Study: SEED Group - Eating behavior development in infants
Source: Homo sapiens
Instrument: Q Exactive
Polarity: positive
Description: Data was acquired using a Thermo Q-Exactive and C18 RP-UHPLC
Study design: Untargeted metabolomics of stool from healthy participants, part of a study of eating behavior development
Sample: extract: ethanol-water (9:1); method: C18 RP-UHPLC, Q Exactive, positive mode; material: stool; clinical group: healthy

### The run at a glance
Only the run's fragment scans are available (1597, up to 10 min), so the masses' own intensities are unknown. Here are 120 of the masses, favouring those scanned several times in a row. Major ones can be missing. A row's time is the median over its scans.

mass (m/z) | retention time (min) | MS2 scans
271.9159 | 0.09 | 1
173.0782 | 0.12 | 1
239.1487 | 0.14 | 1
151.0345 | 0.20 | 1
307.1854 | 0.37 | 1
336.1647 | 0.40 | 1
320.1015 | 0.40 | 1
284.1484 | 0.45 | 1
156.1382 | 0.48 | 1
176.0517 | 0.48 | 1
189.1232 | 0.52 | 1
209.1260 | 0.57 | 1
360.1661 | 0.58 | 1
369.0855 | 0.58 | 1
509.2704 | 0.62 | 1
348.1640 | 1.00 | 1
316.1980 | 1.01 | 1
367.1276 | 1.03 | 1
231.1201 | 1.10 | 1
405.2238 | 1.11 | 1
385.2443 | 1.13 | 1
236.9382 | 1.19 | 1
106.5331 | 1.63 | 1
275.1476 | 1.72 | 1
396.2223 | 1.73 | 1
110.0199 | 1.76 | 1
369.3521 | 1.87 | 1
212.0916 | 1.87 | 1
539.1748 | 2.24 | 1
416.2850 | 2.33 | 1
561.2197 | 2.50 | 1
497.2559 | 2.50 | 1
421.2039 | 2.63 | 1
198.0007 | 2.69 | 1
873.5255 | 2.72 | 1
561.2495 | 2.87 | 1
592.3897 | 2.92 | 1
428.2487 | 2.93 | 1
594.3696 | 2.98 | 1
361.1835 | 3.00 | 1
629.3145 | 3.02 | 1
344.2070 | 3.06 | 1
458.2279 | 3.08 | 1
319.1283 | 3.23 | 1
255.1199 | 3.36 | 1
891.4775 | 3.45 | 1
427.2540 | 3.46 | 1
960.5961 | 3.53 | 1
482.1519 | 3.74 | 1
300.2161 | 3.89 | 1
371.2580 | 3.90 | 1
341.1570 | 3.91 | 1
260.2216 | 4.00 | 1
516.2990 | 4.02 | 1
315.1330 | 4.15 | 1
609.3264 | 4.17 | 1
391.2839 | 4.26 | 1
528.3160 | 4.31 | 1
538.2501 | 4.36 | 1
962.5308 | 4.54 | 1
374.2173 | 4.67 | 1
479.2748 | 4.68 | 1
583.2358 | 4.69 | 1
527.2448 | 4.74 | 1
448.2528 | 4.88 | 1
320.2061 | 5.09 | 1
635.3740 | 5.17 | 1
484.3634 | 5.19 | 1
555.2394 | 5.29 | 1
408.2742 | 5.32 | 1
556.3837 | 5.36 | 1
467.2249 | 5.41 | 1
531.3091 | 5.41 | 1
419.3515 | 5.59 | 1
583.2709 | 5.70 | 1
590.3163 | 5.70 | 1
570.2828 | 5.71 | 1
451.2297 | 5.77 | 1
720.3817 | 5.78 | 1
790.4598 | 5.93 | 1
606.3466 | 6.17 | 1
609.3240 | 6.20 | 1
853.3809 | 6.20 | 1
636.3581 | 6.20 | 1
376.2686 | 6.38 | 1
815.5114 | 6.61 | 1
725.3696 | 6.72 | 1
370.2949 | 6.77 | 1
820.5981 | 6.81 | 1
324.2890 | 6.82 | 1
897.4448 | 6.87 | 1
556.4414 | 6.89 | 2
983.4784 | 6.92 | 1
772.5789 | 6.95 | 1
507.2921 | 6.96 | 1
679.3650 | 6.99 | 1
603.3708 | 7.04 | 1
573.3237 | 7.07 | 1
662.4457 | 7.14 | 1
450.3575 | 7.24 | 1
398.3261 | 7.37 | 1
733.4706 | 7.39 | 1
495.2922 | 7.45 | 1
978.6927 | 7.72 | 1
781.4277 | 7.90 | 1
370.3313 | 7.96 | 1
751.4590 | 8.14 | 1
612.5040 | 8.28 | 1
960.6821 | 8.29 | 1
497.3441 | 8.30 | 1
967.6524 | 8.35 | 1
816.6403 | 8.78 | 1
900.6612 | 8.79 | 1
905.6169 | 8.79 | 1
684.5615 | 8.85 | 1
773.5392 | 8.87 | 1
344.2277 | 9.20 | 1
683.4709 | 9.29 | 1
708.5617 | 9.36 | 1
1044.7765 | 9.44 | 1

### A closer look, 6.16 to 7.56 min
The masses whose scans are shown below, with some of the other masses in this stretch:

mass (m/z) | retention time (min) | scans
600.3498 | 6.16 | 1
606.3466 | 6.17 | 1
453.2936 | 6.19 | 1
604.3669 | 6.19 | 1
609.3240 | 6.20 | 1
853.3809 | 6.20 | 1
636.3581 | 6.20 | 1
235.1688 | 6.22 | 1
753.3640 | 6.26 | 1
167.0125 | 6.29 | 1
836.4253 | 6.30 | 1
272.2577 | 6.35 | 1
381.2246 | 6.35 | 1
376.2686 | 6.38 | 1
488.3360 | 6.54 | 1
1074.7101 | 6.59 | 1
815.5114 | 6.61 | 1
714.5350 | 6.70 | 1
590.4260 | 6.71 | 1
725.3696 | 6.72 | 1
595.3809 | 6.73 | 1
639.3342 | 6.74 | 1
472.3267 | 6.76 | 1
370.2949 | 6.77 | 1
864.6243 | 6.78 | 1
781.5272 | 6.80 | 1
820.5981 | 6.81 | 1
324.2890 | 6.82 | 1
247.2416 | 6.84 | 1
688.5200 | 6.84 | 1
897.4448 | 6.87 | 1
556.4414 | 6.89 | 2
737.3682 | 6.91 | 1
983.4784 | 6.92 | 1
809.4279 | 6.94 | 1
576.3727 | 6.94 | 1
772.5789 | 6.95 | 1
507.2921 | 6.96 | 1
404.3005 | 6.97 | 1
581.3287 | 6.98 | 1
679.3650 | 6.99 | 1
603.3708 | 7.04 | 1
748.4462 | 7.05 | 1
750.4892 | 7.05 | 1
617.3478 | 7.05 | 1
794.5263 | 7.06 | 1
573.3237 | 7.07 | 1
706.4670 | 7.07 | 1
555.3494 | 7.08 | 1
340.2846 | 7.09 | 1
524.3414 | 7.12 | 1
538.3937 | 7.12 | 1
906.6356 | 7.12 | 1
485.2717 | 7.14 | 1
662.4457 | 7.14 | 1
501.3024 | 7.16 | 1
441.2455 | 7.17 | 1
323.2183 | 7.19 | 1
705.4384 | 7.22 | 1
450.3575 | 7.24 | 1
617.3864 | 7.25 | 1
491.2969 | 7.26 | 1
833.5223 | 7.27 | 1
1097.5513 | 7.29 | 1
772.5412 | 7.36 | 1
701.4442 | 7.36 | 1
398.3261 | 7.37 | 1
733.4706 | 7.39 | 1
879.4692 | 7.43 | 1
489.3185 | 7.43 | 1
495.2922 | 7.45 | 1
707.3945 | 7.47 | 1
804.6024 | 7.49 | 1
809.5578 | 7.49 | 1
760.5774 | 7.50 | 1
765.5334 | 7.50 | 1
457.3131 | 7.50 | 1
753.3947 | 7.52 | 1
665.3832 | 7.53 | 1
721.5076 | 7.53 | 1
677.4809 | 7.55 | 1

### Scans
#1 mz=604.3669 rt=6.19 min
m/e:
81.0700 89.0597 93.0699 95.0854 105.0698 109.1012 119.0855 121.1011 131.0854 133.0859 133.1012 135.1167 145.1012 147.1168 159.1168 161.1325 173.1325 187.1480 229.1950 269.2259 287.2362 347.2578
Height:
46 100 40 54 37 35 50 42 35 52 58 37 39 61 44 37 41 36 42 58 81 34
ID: Formula candidates: C30H54NO11+, score 0.26. Low-mass fragments fit 173.1325 C13H17+, 161.1325 C12H17+, 159.1168 C12H15+, 147.1168 C11H15+, 145.1012 C11H13+, 135.1167 C10H15+, 131.0854 C10H11+, 121.1011 C9H13+, 119.0855 C9H11+, 109.1012 C8H13+, 105.0698 C8H9+, 95.0854 C7H11+, 93.0699 C7H9+, 89.0597 C4H9O2+, 81.0700 C6H9+.

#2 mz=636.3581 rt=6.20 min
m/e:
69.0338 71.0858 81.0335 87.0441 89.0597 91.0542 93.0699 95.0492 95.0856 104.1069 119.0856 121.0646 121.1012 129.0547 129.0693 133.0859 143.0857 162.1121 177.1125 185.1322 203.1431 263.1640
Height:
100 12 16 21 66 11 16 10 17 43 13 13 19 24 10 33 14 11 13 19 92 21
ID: Tentative composition C30H54NO13+. The call may need more than this one scan. (p = 0.60).
Peak formulas, by exact mass:
263.1640: C16H23O3+
203.1431: C14H19O+
185.1322: C14H17+
177.1125: C8H17O4+
162.1121: C7H16NO3+
143.0857: C11H11+
129.0693: C10H9+
129.0547: C6H9O3+
121.1012: C9H13+
121.0646: C8H9O+
119.0856: C9H11+
95.0856: C7H11+
95.0492: C6H7O+
93.0699: C7H9+
91.0542: C7H7+
89.0597: C4H9O2+
87.0441: C4H7O2+
81.0335: C5H5O+
71.0858: C5H11+
69.0338: C4H5O+

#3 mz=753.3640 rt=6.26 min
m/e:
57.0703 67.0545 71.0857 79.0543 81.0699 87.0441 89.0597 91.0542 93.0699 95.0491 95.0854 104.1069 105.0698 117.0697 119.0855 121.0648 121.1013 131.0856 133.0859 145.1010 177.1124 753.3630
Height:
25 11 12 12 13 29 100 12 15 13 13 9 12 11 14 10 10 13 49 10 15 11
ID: Formula candidates: C33H57N2O17+, score 0.38; C45H53O10+, score 0.15. Low-mass fragments fit 145.1010 C11H13+, 131.0856 C10H11+, 121.1013 C9H13+, 121.0648 C8H9O+, 119.0855 C9H11+, 117.0697 C9H9+, 105.0698 C8H9+, 104.1069 C5H14NO+, 95.0854 C7H11+, 95.0491 C6H7O+, 93.0699 C7H9+, 91.0542 C7H7+, 89.0597 C4H9O2+, 87.0441 C4H7O2+, 81.0699 C6H9+, 79.0543 C6H7+, 71.0857 C5H11+, 67.0545 C5H7+, 57.0703 C4H9+.

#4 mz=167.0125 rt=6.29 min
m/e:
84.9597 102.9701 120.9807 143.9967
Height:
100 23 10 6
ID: Probably not a sample metabolite as such: calcium adduct ion, CaC5H7N2O2+. (p = 0.89)

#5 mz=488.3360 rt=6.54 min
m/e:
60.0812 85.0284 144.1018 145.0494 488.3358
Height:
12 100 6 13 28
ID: Tentatively the lipid CAR 22:6;O (C29H45NO5, [M+H]+). (p = 0.54).
Peak formulas, by exact mass:
488.3358: C29H46NO5+ (precursor)
145.0494: C6H9O4+
144.1018: C7H14NO2+
85.0284: C4H5O2+
60.0812: C3H10N+

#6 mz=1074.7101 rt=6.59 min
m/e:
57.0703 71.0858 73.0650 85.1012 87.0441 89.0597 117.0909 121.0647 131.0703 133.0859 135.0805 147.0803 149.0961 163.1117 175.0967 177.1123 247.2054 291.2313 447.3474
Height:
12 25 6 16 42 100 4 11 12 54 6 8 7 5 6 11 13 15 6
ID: Low-mass fragments fit 149.0961 C10H13O+, 135.0805 C9H11O+, 131.0703 C6H11O3+, 121.0647 C8H9O+, 89.0597 C4H9O2+, 87.0441 C4H7O2+, 85.1012 C6H13+, 73.0650 C4H9O+, 71.0858 C5H11+, 57.0703 C4H9+.

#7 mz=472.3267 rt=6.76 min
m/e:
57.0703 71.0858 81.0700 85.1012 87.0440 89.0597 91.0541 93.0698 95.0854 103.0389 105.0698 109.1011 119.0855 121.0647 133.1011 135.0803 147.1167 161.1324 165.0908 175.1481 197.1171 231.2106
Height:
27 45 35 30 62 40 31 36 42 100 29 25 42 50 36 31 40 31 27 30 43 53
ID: Tentative composition C25H46NO7+. (p = 0.54).
Chance of each structure for C25H42O7 [M+NH4]+:
CCCCCCCCCc1ccc(OCCOCCOCCOCCOCC(=O)O)cc1: 22%
none of these: 78%
Peak formulas, by exact mass:
231.2106: C17H27+
197.1171: C11H17O3+
175.1481: C13H19+
165.0908: C10H13O2+
161.1324: C12H17+
147.1167: C11H15+
135.0803: C9H11O+
121.0647: C8H9O+
119.0855: C9H11+
109.1011: C8H13+
105.0698: C8H9+
103.0389: C4H7O3+
95.0854: C7H11+
93.0698: C7H9+
91.0541: C7H7+
87.0440: C4H7O2+
85.1012: C6H13+
81.0700: C6H9+
71.0858: C5H11+
57.0703: C4H9+

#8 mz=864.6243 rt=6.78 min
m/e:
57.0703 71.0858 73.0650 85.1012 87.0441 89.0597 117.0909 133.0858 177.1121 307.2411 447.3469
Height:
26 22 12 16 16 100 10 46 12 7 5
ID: C42H90NO16+; most likely C42H86O16 as [M+NH4]+. No structure assigned. (p = 0.89).
Peak formulas, by exact mass:
447.3469: C28H47O4+
307.2411: C23H31+
177.1121: C8H17O4+
117.0909: C6H13O2+
89.0597: C4H9O2+
87.0441: C4H7O2+
85.1012: C6H13+
73.0650: C4H9O+
71.0858: C5H11+
57.0703: C4H9+

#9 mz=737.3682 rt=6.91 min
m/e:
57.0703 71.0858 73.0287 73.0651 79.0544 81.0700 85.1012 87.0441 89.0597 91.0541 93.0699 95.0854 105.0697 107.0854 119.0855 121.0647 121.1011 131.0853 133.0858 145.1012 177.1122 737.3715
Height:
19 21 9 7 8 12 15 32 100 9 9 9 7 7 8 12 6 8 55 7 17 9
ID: Formula candidates: C45H53O9+, score 0.47. Low-mass fragments fit 145.1012 C11H13+, 131.0853 C10H11+, 121.1011 C9H13+, 121.0647 C8H9O+, 119.0855 C9H11+, 107.0854 C8H11+, 105.0697 C8H9+, 95.0854 C7H11+, 93.0699 C7H9+, 91.0541 C7H7+, 89.0597 C4H9O2+, 87.0441 C4H7O2+, 85.1012 C6H13+, 81.0700 C6H9+, 79.0544 C6H7+, 73.0651 C4H9O+, 73.0287 C3H5O2+, 71.0858 C5H11+, 57.0703 C4H9+.

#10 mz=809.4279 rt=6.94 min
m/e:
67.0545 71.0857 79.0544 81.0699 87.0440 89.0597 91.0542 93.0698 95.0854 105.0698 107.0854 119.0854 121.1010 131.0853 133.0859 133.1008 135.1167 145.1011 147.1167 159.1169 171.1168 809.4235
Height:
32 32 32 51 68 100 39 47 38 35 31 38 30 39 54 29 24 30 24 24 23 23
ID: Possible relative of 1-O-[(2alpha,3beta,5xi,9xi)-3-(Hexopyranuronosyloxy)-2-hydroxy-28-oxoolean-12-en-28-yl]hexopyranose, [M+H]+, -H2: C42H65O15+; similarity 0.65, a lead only. Low-mass fragments fit 171.1168 C13H15+, 159.1169 C12H15+, 147.1167 C11H15+, 145.1011 C11H13+, 135.1167 C10H15+, 131.0853 C10H11+, 121.1010 C9H13+, 119.0854 C9H11+, 107.0854 C8H11+, 105.0698 C8H9+, 95.0854 C7H11+, 93.0698 C7H9+, 91.0542 C7H7+, 89.0597 C4H9O2+, 87.0440 C4H7O2+, 81.0699 C6H9+, 79.0544 C6H7+, 71.0857 C5H11+, 67.0545 C5H7+.

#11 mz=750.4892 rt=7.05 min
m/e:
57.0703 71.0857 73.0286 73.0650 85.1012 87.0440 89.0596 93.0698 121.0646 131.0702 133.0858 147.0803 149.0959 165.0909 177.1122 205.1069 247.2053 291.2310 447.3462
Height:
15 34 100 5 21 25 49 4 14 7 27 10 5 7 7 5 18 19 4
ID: Formula candidates: C38H73NO11P+, score 0.21. Low-mass fragments fit 131.0702 C6H11O3+, 121.0646 C8H9O+, 89.0596 C4H9O2+, 87.0440 C4H7O2+, 85.1012 C6H13+, 73.0286 C3H5O2+, 71.0857 C5H11+, 57.0703 C4H9+.

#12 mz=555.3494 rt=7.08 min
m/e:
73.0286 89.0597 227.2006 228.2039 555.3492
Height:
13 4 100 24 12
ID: Tentative composition C28H52NaO9+. This ion alone may not settle the call. (p = 0.57).
Peak formulas, by exact mass:
555.3492: C28H52NaO9+ (precursor)
227.2006: C14H27O2+
89.0597: C4H9O2+
73.0286: C3H5O2+

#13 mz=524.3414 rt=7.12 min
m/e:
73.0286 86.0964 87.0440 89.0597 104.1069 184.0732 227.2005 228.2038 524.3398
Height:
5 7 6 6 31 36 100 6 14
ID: Low-mass fragments fit 104.1069 C5H14NO+, 89.0597 C4H9O2+, 87.0440 C4H7O2+, 86.0964 C5H12N+, 73.0286 C3H5O2+.

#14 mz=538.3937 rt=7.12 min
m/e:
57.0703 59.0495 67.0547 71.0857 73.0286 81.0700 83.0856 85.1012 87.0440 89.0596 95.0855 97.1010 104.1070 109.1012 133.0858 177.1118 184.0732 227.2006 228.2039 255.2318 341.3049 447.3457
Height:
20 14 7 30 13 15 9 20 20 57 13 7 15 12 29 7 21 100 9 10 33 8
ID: Formula candidates: C27H56NO9+, score 0.61. If C27H56NO9+: assigned ions: 341.3049 C21H41O3+, 255.2318 C16H31O2+, 227.2006 C14H27O2+, 177.1118 C8H17O4+, 109.1012 C8H13+, 97.1010 C7H13+, 95.0855 C7H11+, 89.0596 C4H9O2+, 87.0440 C4H7O2+, 85.1012 C6H13+, 83.0856 C6H11+, 81.0700 C6H9+, 73.0286 C3H5O2+, 71.0857 C5H11+, 67.0547 C5H7+, 59.0495 C3H7O+, 57.0703 C4H9+.

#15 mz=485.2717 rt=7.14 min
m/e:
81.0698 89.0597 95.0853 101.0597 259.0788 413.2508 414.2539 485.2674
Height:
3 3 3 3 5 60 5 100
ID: Formula candidates: C29H41O4S+, score 0.31; C23H42NaO9+, score 0.20. Low-mass fragments fit 101.0597 C5H9O2+, 89.0597 C4H9O2+.

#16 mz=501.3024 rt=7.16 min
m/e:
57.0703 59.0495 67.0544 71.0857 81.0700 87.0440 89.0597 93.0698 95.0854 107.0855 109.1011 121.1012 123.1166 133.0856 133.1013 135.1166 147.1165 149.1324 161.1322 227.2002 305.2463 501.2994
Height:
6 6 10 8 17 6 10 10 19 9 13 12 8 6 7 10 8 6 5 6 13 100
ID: Low-mass fragments fit 161.1322 C12H17+, 149.1324 C11H17+, 147.1165 C11H15+, 135.1166 C10H15+, 123.1166 C9H15+, 121.1012 C9H13+, 109.1011 C8H13+, 107.0855 C8H11+, 95.0854 C7H11+, 93.0698 C7H9+, 89.0597 C4H9O2+, 87.0440 C4H7O2+, 81.0700 C6H9+, 71.0857 C5H11+, 67.0544 C5H7+, 59.0495 C3H7O+, 57.0703 C4H9+.

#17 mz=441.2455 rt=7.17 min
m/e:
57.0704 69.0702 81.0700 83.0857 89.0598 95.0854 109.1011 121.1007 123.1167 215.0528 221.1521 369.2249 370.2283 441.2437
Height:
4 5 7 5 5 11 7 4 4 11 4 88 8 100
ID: Formula candidates: C27H37O3S+, score 0.28; C21H38NaO8+, score 0.20. Low-mass fragments fit 109.1011 C8H13+, 95.0854 C7H11+, 89.0598 C4H9O2+, 83.0857 C6H11+, 81.0700 C6H9+, 69.0702 C5H9+.

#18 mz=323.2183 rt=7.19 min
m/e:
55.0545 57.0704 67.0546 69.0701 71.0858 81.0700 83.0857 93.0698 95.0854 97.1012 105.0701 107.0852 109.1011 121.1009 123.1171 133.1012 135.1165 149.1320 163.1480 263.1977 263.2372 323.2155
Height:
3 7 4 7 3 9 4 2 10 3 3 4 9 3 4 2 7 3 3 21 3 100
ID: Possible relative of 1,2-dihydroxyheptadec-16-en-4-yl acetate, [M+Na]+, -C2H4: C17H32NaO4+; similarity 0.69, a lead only. Neutral losses: C2H4O2 to 263.1977. Low-mass fragments fit 123.1171 C9H15+, 121.1009 C9H13+, 109.1011 C8H13+, 107.0852 C8H11+, 105.0701 C8H9+, 97.1012 C7H13+, 95.0854 C7H11+, 93.0698 C7H9+, 83.0857 C6H11+, 81.0700 C6H9+, 71.0858 C5H11+, 69.0701 C5H9+, 67.0546 C5H7+, 57.0704 C4H9+, 55.0545 C4H7+.

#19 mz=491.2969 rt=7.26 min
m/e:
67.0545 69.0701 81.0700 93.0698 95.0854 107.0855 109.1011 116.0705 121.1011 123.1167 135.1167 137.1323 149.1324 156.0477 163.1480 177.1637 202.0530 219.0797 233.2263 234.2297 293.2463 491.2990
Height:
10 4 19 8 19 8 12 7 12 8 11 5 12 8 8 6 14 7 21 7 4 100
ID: Tentative composition C26H44NaO7+. This ion alone may not settle the call. (p = 0.66).
Peak formulas, by exact mass:
491.2990: C26H44NaO7+ (precursor)
293.2463: C19H33O2+
233.2263: C17H29+
219.0797: C16H11O+
177.1637: C13H21+
163.1480: C12H19+
149.1324: C11H17+
137.1323: C10H17+
135.1167: C10H15+
123.1167: C9H15+
121.1011: C9H13+
109.1011: C8H13+
107.0855: C8H11+
95.0854: C7H11+
93.0698: C7H9+
81.0700: C6H9+
69.0701: C5H9+
67.0545: C5H7+

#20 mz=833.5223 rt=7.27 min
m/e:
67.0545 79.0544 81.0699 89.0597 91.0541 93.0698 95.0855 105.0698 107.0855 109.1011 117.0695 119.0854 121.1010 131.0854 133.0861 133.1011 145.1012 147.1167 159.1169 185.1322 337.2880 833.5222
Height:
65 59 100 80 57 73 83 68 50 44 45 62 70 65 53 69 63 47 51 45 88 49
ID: C41H78NaO15+; most likely C41H78O15 as [M+Na]+. No structure assigned. This ion alone may not settle the call. (p = 0.71).
Peak formulas, by exact mass:
833.5222: C41H78NaO15+ (precursor)
337.2880: C25H37+
185.1322: C14H17+
159.1169: C12H15+
147.1167: C11H15+
145.1012: C11H13+
131.0854: C10H11+
121.1010: C9H13+
119.0854: C9H11+
117.0695: C9H9+
109.1011: C8H13+
107.0855: C8H11+
105.0698: C8H9+
95.0855: C7H11+
93.0698: C7H9+
91.0541: C7H7+
89.0597: C4H9O2+
81.0699: C6H9+
79.0544: C6H7+
67.0545: C5H7+

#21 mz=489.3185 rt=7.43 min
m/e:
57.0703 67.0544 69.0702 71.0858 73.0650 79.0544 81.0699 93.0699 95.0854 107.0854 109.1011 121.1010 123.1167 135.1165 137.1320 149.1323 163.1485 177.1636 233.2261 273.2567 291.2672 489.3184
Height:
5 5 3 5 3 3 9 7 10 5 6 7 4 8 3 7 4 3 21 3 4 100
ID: Formula candidates: C29H45O6+, score 0.26. Low-mass fragments fit 163.1485 C12H19+, 149.1323 C11H17+, 137.1320 C10H17+, 135.1165 C10H15+, 123.1167 C9H15+, 121.1010 C9H13+, 109.1011 C8H13+, 107.0854 C8H11+, 95.0854 C7H11+, 93.0699 C7H9+, 81.0699 C6H9+, 79.0544 C6H7+, 73.0650 C4H9O+, 71.0858 C5H11+, 69.0702 C5H9+, 67.0544 C5H7+, 57.0703 C4H9+.

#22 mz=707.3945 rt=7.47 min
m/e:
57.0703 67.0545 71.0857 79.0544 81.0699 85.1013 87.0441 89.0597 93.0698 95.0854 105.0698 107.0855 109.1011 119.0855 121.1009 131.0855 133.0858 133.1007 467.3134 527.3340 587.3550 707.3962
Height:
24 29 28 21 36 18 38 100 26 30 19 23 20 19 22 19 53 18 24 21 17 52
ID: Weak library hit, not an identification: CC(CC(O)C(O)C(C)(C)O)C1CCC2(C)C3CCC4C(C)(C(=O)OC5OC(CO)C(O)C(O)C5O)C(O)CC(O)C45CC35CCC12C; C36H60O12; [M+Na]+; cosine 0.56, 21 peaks. Formula candidates: C31H64O15P+, score 0.14. Low-mass fragments fit 131.0855 C10H11+, 121.1009 C9H13+, 119.0855 C9H11+, 109.1011 C8H13+, 107.0855 C8H11+, 105.0698 C8H9+, 95.0854 C7H11+, 93.0698 C7H9+, 89.0597 C4H9O2+, 87.0441 C4H7O2+, 85.1013 C6H13+, 81.0699 C6H9+, 79.0544 C6H7+, 71.0857 C5H11+, 67.0545 C5H7+, 57.0703 C4H9+.

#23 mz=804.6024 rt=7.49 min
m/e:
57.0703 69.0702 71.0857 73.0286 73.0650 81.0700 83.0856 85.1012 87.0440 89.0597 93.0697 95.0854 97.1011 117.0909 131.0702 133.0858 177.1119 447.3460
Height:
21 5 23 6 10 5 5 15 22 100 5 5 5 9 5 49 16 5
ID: Tentatively CCCCCCCCCCCCCCOCCOCCOCCOCCOCCOCCOCCOCCOCCOCCOCCOCCOCCO or a related isomer (C40H82O14, [M+NH4]+). (p = 0.50).
Peak formulas, by exact mass:
177.1119: C8H17O4+
131.0702: C6H11O3+
117.0909: C6H13O2+
97.1011: C7H13+
95.0854: C7H11+
93.0697: C7H9+
89.0597: C4H9O2+
87.0440: C4H7O2+
85.1012: C6H13+
83.0856: C6H11+
81.0700: C6H9+
73.0650: C4H9O+
73.0286: C3H5O2+
71.0857: C5H11+
69.0702: C5H9+
57.0703: C4H9+

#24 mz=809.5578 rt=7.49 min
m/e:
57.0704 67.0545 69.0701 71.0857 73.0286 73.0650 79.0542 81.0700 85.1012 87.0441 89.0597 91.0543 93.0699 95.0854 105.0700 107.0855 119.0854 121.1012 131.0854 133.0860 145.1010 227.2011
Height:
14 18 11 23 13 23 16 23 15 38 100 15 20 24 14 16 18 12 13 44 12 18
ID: Comes out with scan 23, and the two masses fit one molecule, C40H82O14, as [M+NH4]+ there and [M+Na]+ here. The ion is then C40H82NaO14+.
Peak formulas, by exact mass:
227.2011: C14H27O2+
145.1010: C11H13+
131.0854: C10H11+
121.1012: C9H13+
119.0854: C9H11+
107.0855: C8H11+
105.0700: C8H9+
95.0854: C7H11+
93.0699: C7H9+
91.0543: C7H7+
89.0597: C4H9O2+
87.0441: C4H7O2+
85.1012: C6H13+
81.0700: C6H9+
79.0542: C6H7+
73.0650: C4H9O+
73.0286: C3H5O2+
71.0857: C5H11+
69.0701: C5H9+
67.0545: C5H7+
57.0704: C4H9+

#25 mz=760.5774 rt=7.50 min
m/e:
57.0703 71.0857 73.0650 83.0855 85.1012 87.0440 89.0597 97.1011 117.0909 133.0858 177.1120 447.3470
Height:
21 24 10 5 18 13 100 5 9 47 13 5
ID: Tentatively CCCCCCCCCCCCCCOCCOCCOCCOCCOCCOCCOCCOCCOCCOCCOCCOCCO or a related isomer (C38H78O13, [M+NH4]+). (p = 0.52).
Peak formulas, by exact mass:
177.1120: C8H17O4+
117.0909: C6H13O2+
97.1011: C7H13+
89.0597: C4H9O2+
87.0440: C4H7O2+
85.1012: C6H13+
83.0855: C6H11+
73.0650: C4H9O+
71.0857: C5H11+
57.0703: C4H9+

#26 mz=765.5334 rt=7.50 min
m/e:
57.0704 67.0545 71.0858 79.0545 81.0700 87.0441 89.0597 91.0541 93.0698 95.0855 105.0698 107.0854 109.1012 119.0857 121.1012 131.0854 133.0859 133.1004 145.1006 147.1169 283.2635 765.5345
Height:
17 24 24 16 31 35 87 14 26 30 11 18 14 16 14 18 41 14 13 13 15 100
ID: Elutes with scan 25, and together they fit one molecule, C38H78O13, as [M+NH4]+ there and [M+Na]+ here. So this ion is probably C38H78NaO13+.
Peak formulas, by exact mass:
765.5345: C38H78NaO13+ (precursor)
283.2635: C18H35O2+
147.1169: C11H15+
145.1006: C11H13+
131.0854: C10H11+
121.1012: C9H13+
119.0857: C9H11+
109.1012: C8H13+
107.0854: C8H11+
105.0698: C8H9+
95.0855: C7H11+
93.0698: C7H9+
91.0541: C7H7+
89.0597: C4H9O2+
87.0441: C4H7O2+
81.0700: C6H9+
79.0545: C6H7+
71.0858: C5H11+
67.0545: C5H7+
57.0704: C4H9+

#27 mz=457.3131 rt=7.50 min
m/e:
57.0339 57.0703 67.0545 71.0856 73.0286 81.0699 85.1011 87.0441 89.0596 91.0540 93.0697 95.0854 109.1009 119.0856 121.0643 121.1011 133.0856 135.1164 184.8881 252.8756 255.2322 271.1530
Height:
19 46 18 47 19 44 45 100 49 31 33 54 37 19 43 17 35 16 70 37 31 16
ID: Tentative composition C23H46NaO7+. This ion alone may not settle the call. (p = 0.62).
Peak formulas, by exact mass:
255.2322: C16H31O2+
135.1164: C10H15+
121.1011: C9H13+
121.0643: C8H9O+
119.0856: C9H11+
109.1009: C8H13+
95.0854: C7H11+
93.0697: C7H9+
91.0540: C7H7+
89.0596: C4H9O2+
87.0441: C4H7O2+
85.1011: C6H13+
81.0699: C6H9+
73.0286: C3H5O2+
71.0856: C5H11+
67.0545: C5H7+
57.0703: C4H9+
57.0339: C3H5O+

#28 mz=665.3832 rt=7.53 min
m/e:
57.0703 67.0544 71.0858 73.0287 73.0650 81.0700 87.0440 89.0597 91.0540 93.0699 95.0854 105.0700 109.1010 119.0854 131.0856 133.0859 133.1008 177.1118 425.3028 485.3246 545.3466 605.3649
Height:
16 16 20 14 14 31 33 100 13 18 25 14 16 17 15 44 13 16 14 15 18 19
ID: Low-mass fragments fit 131.0856 C10H11+, 119.0854 C9H11+, 109.1010 C8H13+, 105.0700 C8H9+, 95.0854 C7H11+, 93.0699 C7H9+, 91.0540 C7H7+, 89.0597 C4H9O2+, 87.0440 C4H7O2+, 81.0700 C6H9+, 73.0650 C4H9O+, 73.0287 C3H5O2+, 71.0858 C5H11+, 67.0544 C5H7+, 57.0703 C4H9+.

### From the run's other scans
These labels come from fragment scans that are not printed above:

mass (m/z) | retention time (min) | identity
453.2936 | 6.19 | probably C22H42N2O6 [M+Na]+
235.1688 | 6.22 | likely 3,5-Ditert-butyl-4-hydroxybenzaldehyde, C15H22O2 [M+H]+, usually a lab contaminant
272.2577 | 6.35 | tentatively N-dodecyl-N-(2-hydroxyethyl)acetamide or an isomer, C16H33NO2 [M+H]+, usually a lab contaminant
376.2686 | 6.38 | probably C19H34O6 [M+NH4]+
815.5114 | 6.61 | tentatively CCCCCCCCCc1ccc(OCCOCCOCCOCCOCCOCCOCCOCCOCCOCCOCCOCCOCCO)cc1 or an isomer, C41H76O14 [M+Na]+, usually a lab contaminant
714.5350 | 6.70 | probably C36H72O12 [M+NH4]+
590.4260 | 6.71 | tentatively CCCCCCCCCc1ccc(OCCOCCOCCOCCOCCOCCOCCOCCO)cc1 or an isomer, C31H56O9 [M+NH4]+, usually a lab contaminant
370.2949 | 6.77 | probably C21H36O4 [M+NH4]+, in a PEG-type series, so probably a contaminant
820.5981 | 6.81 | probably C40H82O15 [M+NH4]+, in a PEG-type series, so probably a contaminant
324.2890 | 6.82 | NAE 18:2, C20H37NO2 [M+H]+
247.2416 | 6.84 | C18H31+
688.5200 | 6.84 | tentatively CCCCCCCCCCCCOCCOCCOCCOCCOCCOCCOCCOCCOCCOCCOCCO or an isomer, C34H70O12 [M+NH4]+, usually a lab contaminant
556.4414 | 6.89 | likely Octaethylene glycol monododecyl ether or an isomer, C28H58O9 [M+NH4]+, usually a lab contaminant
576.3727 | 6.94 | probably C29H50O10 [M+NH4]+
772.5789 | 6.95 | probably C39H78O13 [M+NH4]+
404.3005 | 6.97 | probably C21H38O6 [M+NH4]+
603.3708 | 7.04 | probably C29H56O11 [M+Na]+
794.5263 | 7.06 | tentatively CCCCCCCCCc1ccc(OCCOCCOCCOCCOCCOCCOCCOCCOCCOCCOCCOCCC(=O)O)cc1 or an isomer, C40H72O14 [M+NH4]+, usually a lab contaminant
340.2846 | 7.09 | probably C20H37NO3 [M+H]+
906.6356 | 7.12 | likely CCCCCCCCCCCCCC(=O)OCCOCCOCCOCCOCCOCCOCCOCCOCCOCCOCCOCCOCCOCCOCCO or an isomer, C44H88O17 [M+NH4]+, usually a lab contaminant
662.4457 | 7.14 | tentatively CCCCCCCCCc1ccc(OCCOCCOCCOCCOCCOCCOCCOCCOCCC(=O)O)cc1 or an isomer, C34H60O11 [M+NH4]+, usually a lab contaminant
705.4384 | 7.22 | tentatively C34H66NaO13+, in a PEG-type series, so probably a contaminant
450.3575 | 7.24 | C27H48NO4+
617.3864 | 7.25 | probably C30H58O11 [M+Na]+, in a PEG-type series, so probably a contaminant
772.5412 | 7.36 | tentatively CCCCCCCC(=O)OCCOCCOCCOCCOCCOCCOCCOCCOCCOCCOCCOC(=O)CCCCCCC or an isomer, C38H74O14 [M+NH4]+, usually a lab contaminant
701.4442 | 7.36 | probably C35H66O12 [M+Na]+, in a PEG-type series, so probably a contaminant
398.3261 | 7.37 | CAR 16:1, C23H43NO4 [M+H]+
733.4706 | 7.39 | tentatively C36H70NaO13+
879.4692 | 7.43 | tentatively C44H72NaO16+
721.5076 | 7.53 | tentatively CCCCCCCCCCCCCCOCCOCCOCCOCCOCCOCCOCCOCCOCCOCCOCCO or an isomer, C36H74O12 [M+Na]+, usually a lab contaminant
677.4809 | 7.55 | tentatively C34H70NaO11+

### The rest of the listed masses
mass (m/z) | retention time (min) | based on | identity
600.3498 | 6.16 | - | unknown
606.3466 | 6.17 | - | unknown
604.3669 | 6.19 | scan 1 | unknown
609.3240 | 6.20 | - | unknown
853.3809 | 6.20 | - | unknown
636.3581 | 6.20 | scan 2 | tentatively C30H54NO13+
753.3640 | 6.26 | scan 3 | unknown
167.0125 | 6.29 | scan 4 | probably a calcium adduct ion
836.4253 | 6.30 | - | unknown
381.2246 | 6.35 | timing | probably [M+Na]+ of the molecule that gives 376.2686 (C19H34O6)
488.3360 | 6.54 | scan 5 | tentatively CAR 22:6;O, C29H45NO5 [M+H]+
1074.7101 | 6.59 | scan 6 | unknown
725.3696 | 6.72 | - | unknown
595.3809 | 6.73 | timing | probably [M+Na]+ of the molecule that gives 590.4260 (tentatively CCCCCCCCCc1ccc(OCCOCCOCCOCCOCCOCCOCCOCCO)cc1 or an isomer), usually a lab contaminant
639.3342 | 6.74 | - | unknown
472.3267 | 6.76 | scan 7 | tentatively C25H46NO7+
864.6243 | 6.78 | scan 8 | probably C42H86O16 [M+NH4]+, in a PEG-type series, so probably a contaminant
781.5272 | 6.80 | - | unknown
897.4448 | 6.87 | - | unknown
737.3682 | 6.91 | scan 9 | unknown
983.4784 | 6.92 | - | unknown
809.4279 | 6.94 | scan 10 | unknown
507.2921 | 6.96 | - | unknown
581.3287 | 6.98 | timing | probably [M+Na]+ of the molecule that gives 576.3727 (C29H50O10)
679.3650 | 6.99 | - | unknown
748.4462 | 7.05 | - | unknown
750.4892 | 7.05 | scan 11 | unknown
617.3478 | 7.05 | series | likely an ethoxylated polymer, in a series 44.026 Da apart in neutral mass
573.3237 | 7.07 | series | likely an ethoxylated polymer, in a series 44.026 Da apart in neutral mass
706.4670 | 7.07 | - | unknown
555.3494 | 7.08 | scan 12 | tentatively C28H52NaO9+
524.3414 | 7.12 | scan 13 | unknown
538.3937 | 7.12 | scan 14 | unknown
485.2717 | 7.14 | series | likely an ethoxylated polymer, in a series 44.026 Da apart in neutral mass
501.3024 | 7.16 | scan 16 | unknown
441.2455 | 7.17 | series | likely an ethoxylated polymer, in a series 44.026 Da apart in neutral mass
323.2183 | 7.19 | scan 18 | unknown
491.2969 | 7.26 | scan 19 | tentatively C26H44NaO7+
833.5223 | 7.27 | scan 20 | probably C41H78O15 [M+Na]+, in a PEG-type series, so probably a contaminant
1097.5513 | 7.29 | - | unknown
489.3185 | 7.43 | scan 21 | unknown
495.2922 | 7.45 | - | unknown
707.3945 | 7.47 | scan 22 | unknown
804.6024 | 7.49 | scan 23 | tentatively CCCCCCCCCCCCCCOCCOCCOCCOCCOCCOCCOCCOCCOCCOCCOCCOCCOCCO or an isomer, C40H82O14 [M+NH4]+, usually a lab contaminant
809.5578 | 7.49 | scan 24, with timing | probably [M+Na]+ of the molecule that gives 804.6024 (C40H82O14), usually a lab contaminant
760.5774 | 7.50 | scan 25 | tentatively CCCCCCCCCCCCCCOCCOCCOCCOCCOCCOCCOCCOCCOCCOCCOCCOCCO or an isomer, C38H78O13 [M+NH4]+, usually a lab contaminant
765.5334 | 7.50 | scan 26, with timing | probably [M+Na]+ of the molecule that gives 760.5774 (C38H78O13), usually a lab contaminant
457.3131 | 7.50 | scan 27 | tentatively C23H46NaO7+
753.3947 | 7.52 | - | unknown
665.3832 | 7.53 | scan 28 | unknown

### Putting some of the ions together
- At 6.38 min, 2 masses probably come from one molecule, C19H34O6: 376.2686 [M+NH4]+ and 381.2246 [M+Na]+.
- At 6.71 min, 2 masses probably come from one molecule, tentatively CCCCCCCCCc1ccc(OCCOCCOCCOCCOCCOCCOCCOCCO)cc1 or an isomer (C31H56O9), usually a lab contaminant: 590.4260 [M+NH4]+ and 595.3809 [M+Na]+.
- At 6.94 min, 2 masses probably come from one molecule, C29H50O10: 576.3727 [M+NH4]+ and 581.3287 [M+Na]+.
- At 7.49 min, 2 masses probably come from one molecule, tentatively CCCCCCCCCCCCCCOCCOCCOCCOCCOCCOCCOCCOCCOCCOCCOCCOCCOCCO or an isomer (C40H82O14), usually a lab contaminant: 804.6024 [M+NH4]+ and 809.5578 [M+Na]+.
- At 7.50 min, 2 masses probably come from one molecule, tentatively CCCCCCCCCCCCCCOCCOCCOCCOCCOCCOCCOCCOCCOCCOCCOCCOCCO or an isomer (C38H78O13), usually a lab contaminant: 760.5774 [M+NH4]+ and 765.5334 [M+Na]+.